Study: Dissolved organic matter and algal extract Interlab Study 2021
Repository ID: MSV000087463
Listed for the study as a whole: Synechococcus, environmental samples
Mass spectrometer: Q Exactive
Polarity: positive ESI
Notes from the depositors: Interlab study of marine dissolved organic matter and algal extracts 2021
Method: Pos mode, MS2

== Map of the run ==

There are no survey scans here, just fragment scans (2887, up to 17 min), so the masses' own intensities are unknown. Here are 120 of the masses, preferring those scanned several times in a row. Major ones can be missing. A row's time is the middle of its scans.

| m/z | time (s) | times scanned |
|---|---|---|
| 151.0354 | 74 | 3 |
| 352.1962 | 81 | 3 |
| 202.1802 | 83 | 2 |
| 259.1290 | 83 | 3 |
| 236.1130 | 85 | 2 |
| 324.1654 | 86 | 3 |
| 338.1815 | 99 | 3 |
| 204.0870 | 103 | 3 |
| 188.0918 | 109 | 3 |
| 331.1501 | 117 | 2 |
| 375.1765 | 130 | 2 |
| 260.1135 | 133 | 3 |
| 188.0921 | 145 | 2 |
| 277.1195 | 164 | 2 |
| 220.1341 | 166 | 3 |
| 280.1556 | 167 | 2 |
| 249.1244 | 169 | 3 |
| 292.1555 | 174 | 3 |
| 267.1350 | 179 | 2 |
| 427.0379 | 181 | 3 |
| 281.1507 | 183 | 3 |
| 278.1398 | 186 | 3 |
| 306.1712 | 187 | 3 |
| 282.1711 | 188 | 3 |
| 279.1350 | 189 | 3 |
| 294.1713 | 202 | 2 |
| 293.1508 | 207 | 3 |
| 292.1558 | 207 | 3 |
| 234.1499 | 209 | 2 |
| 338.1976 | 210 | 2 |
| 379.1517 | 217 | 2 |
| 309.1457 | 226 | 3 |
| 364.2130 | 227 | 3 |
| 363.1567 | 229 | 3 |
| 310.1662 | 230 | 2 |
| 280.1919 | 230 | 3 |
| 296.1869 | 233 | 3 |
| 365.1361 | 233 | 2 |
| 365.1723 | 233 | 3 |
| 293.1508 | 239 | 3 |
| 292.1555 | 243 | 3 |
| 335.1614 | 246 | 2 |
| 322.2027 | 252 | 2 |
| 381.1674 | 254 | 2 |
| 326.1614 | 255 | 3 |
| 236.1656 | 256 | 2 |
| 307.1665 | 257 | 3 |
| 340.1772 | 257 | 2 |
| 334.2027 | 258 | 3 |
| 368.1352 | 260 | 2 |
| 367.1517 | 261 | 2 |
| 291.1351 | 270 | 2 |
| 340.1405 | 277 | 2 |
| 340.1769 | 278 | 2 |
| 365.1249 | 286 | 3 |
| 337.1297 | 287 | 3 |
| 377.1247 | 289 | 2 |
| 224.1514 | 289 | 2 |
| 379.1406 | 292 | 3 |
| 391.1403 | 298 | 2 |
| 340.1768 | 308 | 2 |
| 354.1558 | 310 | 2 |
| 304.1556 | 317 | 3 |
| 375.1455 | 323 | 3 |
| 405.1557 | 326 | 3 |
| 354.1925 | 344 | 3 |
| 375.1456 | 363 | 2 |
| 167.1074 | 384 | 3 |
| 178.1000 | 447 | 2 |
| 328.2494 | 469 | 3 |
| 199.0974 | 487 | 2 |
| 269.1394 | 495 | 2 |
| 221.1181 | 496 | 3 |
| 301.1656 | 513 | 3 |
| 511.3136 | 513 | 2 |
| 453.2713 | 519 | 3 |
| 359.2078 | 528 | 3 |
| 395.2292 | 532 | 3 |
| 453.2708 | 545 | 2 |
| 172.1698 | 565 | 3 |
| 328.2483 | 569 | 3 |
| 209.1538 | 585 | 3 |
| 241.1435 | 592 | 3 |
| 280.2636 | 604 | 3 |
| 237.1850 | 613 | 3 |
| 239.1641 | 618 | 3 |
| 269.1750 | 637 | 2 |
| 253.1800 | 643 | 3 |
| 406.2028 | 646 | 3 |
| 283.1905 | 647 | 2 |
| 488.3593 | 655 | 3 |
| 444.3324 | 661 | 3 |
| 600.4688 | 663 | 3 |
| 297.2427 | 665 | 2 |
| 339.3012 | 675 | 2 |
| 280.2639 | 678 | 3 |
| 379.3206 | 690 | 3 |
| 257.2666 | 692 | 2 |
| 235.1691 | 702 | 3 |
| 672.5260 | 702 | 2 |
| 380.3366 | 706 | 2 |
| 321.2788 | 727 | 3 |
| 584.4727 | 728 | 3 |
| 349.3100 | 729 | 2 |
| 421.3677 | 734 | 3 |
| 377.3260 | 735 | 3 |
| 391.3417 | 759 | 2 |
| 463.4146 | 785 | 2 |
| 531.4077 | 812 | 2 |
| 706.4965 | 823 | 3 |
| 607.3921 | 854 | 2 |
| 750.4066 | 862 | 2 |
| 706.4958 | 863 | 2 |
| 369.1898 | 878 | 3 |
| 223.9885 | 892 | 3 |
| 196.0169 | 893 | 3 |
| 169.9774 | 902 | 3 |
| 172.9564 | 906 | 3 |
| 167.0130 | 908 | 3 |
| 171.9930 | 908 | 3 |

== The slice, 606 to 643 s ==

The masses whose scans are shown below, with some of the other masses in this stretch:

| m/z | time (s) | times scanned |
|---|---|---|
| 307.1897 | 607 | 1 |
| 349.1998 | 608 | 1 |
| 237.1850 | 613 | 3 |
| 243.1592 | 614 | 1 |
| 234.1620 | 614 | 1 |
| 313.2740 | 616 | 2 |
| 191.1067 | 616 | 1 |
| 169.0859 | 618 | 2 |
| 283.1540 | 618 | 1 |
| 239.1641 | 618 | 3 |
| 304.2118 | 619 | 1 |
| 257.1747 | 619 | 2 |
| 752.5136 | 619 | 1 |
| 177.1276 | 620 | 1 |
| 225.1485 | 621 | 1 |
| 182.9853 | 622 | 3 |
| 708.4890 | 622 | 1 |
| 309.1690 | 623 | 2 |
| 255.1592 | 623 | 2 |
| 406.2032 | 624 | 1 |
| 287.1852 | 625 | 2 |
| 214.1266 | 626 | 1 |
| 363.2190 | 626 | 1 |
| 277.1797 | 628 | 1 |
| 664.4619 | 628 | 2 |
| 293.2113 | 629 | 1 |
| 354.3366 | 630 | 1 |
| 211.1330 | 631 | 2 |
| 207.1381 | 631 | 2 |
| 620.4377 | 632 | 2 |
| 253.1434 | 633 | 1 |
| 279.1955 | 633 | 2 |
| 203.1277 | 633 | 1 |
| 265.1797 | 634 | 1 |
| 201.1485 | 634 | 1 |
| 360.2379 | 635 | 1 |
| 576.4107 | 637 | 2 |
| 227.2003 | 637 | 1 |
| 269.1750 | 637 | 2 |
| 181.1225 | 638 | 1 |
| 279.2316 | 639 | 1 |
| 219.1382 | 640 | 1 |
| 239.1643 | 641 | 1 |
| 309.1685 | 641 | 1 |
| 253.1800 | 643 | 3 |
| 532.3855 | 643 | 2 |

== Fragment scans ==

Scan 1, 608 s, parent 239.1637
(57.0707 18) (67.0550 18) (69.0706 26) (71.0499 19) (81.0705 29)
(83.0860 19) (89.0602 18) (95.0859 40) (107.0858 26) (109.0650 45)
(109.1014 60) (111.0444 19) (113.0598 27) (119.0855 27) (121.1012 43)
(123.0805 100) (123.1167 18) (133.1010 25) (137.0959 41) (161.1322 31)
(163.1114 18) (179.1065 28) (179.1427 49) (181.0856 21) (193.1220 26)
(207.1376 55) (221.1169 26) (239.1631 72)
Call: Fragments: 207.1376 C13H19O2+, 179.1427 C12H19O+, 109.1014 C8H13+. Likely formula C14H22O3 ([M+H]+, ion C14H23O3+).

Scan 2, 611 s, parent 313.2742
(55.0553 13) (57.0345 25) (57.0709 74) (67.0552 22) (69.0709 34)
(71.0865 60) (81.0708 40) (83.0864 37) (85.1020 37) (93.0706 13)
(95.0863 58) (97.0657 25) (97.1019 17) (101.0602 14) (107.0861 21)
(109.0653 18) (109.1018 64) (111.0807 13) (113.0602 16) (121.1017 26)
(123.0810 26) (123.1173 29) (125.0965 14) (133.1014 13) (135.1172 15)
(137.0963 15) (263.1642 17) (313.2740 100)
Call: Fragments: 109.1018 C8H13+, 57.0709 C4H9+. Tentatively the lipid MG 16:0 (C19H38O4, [M+H-H2O]+).

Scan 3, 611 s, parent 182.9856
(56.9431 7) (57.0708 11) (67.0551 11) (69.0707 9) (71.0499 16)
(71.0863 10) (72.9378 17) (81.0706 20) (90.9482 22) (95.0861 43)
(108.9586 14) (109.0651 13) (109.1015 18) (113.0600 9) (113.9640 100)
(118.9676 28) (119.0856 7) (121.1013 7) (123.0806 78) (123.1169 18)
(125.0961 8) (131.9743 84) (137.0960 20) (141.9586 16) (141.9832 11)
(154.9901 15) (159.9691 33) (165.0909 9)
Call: Reads as inorganic or metal-containing ion.

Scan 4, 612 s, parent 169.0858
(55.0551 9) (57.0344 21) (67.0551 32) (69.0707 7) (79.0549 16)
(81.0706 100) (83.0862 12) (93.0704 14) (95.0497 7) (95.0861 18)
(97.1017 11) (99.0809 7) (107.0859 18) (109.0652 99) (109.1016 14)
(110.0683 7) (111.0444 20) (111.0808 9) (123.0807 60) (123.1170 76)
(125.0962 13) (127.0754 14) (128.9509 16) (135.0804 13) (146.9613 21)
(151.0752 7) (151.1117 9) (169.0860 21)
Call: Precursor loses C2H2O to 127.0754, CO2 to 125.0962, C2H4O2 to 109.0652, C2H2O3 to 95.0861. Fragment formulas: 109.0652 C7H9O+, 81.0706 C6H9+, 67.0551 C5H7+, 57.0344 C3H5O+. Likely formula C9H12O3 ([M+H]+, ion C9H13O3+).

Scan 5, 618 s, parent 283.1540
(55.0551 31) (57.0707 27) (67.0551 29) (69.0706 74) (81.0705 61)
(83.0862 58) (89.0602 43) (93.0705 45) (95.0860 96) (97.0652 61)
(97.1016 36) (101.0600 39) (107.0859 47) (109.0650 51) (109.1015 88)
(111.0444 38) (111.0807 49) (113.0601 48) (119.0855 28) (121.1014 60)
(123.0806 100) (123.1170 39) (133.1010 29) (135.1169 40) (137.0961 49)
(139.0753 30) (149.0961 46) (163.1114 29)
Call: Likely formula C15H22O5 ([M+H]+, ion C15H23O5+).

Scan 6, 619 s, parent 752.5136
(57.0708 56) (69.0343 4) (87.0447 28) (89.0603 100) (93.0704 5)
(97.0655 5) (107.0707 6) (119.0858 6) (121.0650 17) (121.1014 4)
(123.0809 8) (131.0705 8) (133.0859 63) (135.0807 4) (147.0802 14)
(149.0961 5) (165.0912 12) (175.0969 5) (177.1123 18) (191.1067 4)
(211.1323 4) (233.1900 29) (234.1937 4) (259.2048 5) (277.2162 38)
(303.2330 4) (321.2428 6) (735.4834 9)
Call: [M+NH4]+ of C38H70O13, probably CC(C)(C)CC(C)(C)c1ccc(OCCOCCOCCOCCOCCOCCOCCOCCOCCOCCOCCOCCO)cc1.
Possible structures for C38H70O13 [M+NH4]+ (probability):
  CC(C)(C)CC(C)(C)c1ccc(OCCOCCOCCOCCOCCOCCOCCOCCOCCOCCOCCOCCO)cc1, p=0.73
  CCCCCCCCc1ccc(OCCOCCOCCOCCOCCOCCOCCOCCOCCOCCOCCOCCO)cc1, p=0.04
  other, p=0.23

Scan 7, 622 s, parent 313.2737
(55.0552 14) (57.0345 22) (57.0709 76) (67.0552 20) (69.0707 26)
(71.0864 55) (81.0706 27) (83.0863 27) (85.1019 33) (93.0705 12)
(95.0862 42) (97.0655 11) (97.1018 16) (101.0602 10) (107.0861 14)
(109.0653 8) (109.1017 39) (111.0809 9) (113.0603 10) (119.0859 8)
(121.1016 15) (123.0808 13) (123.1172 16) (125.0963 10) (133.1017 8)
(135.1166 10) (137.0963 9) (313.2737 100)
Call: Fragment formulas: 109.1017 C8H13+, 95.0862 C7H11+, 71.0864 C5H11+, 57.0709 C4H9+. Tentatively the lipid MG 16:0 (C19H38O4, [M+H-H2O]+).

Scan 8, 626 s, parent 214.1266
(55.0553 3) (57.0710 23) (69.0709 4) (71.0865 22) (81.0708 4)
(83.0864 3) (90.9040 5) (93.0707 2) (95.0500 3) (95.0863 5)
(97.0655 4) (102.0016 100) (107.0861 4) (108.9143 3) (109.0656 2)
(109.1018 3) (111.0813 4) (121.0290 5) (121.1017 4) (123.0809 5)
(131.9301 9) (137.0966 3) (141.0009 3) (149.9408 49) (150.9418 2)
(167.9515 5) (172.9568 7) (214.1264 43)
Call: Likely formula C11H19NOS ([M+H]+, ion C11H20NOS+). This scan alone may not settle the call.

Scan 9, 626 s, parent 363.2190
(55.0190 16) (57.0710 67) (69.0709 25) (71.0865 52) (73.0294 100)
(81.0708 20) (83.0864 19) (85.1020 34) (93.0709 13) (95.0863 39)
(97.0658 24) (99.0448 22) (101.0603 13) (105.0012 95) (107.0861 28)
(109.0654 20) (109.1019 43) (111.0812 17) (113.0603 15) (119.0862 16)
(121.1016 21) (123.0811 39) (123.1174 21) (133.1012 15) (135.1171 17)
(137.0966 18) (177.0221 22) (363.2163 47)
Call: Best ion formula, uncertain: C19H32NaO5+. This ion alone may not settle the call.

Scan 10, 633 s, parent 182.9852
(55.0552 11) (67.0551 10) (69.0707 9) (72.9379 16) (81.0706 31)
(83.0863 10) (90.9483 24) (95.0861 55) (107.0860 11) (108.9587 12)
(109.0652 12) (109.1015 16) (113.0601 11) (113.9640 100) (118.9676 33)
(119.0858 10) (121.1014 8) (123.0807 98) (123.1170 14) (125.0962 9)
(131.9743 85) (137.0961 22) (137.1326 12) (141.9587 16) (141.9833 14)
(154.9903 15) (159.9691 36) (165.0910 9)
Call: Reads as inorganic or metal-containing ion.

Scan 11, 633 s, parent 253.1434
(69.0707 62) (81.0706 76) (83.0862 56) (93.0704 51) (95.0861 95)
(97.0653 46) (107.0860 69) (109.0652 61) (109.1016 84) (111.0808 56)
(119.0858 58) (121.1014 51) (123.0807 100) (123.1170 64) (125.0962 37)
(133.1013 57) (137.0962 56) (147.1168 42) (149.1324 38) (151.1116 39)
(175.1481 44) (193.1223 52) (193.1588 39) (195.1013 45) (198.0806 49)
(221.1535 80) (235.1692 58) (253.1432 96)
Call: Precursor loses C2H4O2 to 193.1223, C6H10O4 to 107.0860. The ion is C14H21O4+. This scan alone may not settle the call.

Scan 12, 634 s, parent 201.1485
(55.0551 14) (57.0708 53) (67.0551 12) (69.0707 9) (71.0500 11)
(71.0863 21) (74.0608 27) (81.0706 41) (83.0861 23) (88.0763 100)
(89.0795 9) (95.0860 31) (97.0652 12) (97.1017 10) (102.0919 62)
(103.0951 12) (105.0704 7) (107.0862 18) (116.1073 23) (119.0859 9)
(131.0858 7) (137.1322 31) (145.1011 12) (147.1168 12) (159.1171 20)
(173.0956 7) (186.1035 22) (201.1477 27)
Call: Precursor loses 3 H2O to 147.1168, CH2O2 + H2O to 137.1322. Likely formula C11H20O3 ([M+H]+, ion C11H21O3+).

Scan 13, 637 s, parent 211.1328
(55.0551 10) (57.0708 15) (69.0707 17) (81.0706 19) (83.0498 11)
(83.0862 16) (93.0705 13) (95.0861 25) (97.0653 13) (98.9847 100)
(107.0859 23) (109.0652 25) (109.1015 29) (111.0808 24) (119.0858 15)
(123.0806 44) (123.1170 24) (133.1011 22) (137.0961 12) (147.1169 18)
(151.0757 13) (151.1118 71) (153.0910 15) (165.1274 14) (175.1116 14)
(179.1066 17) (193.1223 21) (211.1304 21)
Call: Precursor loses H2O to 193.1223, CH4O to 179.1066, C2H4O2 to 151.1118, CH2O2 + H2O to 147.1169. Assigned ions: 151.1118 C10H15O+, 109.1015 C8H13+. Likely formula C12H18O3 ([M+H]+, ion C12H19O3+).

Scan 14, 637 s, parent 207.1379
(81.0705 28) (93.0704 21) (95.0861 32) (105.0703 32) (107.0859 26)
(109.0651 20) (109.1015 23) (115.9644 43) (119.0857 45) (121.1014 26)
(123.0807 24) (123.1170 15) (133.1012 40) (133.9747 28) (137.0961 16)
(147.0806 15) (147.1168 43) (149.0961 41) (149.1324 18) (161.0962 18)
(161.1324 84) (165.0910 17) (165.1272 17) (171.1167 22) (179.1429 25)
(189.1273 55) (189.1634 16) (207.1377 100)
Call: The ion is C13H19O2+.

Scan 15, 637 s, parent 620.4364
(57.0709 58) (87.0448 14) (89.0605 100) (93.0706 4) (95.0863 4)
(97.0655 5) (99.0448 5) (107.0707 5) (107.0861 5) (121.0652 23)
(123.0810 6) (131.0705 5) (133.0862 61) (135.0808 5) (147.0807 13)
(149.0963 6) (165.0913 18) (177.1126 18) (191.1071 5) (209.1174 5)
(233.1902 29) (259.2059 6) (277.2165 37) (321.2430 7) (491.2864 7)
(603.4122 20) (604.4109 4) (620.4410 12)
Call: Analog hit: Nonoxynol-9 | CCCCCCCCCc1ccc(OCCOCCOCCOCCOCCOCCOCCOCCOCCO)cc1 | [M+NH4]+ | delta -14.0157 | -CH2. (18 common, 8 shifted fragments) That gives C32H58O10 ([M+NH4]+). Likely change: one CH2 fewer (demethylated form or lower homolog). The formula is firmer than the structure.

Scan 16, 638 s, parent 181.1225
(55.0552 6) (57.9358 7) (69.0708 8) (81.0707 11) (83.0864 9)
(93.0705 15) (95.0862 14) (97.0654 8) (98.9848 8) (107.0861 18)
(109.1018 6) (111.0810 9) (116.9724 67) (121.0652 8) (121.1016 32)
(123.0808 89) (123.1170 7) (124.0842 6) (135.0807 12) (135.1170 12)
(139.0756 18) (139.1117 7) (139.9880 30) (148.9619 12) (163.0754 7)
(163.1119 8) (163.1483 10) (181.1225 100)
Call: Precursor loses C3H6 to 139.0756, CH2O2 to 135.1170, C2H6O to 135.0807. Likely formula C11H16O2 ([M+H]+, ion C11H17O2+).
Possible structures for C11H16O2 [M+H]+ (probability):
  Dihydroactinidiolide, CC1(C)CCCC2(C)OC(=O)C=C12, p=0.10
  other, p=0.90

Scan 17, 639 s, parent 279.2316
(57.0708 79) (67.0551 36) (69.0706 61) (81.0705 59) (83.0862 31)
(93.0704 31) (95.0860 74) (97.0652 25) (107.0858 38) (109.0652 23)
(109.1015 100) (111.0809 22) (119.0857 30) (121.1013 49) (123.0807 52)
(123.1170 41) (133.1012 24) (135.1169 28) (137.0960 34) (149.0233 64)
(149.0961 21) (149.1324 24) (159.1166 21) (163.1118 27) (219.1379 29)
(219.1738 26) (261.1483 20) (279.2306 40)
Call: The ion is C18H31O2+.

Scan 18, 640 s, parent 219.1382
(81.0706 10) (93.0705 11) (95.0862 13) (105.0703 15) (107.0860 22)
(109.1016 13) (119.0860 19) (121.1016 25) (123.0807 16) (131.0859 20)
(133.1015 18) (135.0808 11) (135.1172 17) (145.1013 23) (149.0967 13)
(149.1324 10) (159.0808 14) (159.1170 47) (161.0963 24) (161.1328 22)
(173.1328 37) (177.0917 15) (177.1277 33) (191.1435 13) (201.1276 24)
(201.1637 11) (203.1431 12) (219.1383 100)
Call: The ion is C14H19O2+.

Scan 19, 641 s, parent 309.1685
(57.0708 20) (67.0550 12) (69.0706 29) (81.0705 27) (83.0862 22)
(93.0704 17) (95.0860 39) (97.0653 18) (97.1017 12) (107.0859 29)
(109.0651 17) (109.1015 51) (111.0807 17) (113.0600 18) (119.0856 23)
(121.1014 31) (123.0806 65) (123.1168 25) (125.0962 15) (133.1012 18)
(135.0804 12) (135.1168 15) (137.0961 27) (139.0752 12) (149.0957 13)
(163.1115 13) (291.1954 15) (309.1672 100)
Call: Likely formula C15H26O5 ([M+Na]+, ion C15H26NaO5+). This ion alone may not settle the call.

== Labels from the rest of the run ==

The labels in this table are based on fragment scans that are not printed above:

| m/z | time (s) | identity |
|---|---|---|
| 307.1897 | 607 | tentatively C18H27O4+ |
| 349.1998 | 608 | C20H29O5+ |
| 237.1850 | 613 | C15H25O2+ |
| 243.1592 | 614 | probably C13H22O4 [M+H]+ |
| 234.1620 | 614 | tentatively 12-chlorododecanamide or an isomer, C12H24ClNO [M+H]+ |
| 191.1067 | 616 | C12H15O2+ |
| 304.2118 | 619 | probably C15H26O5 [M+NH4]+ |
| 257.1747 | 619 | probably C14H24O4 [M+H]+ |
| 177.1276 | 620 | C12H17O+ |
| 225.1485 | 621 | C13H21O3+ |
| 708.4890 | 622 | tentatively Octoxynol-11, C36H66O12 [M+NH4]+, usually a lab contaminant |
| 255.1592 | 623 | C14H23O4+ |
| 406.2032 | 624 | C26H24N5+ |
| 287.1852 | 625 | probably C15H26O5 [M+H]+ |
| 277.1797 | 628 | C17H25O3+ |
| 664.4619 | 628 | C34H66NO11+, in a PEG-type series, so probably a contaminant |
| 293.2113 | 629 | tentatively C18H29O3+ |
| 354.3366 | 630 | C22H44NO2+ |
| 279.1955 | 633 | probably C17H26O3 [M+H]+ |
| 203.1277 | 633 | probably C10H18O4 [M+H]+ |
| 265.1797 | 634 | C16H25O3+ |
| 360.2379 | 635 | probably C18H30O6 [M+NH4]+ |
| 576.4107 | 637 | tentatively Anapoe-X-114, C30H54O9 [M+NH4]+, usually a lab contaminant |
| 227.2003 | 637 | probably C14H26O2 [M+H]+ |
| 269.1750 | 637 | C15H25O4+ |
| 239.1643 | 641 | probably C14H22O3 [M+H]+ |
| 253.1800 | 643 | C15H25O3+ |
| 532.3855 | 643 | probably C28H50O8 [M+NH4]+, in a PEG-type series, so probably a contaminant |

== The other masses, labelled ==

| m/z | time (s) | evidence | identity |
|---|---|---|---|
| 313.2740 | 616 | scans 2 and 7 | tentatively MG 16:0, C19H38O4 [M+H-H2O]+ |
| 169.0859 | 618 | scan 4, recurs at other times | probably C9H12O3 [M+H]+ (perhaps background, or a peak's tail) |
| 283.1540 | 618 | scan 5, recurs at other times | probably C15H22O5 [M+H]+ (perhaps background, or a peak's tail) |
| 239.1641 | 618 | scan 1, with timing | probably [M+H-H2O]+ of the molecule that gives 257.1747 (C14H24O4) |
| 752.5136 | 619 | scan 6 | likely CC(C)(C)CC(C)(C)c1ccc(OCCOCCOCCOCCOCCOCCOCCOCCOCCOCCOCCOCCO)cc1, C38H70O13 [M+NH4]+, usually a lab contaminant |
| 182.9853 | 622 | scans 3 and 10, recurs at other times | probably an inorganic or metal-containing ion (perhaps background, or a peak's tail) |
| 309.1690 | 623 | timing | probably [M+Na]+ of the molecule that gives 287.1852 (C15H26O5) |
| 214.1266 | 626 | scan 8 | probably C11H19NOS [M+H]+ |
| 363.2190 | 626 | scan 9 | tentatively C19H32NaO5+ |
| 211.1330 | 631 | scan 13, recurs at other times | probably C12H18O3 [M+H]+ (perhaps background, or a peak's tail) |
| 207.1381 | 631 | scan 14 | C13H19O2+ |
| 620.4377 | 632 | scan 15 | probably C32H58O10 [M+NH4]+, in a PEG-type series, so probably a contaminant |
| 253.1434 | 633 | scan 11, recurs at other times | probably C14H21O4+ (perhaps background, or a peak's tail) |
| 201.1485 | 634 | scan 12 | probably C11H20O3 [M+H]+ |
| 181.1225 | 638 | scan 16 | probably C11H16O2 [M+H]+ |
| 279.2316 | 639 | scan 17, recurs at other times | C18H31O2+ (perhaps background, or a peak's tail) |
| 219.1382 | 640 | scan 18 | C14H19O2+ |
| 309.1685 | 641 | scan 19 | probably C15H26O5 [M+Na]+ |

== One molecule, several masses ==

- At 619 s, 2 masses probably come from one molecule, C14H24O4: 257.1747 [M+H]+ and 239.1641 [M+H-H2O]+.
- At 625 s, 2 masses probably come from one molecule, C15H26O5: 287.1852 [M+H]+ and 309.1690 [M+Na]+.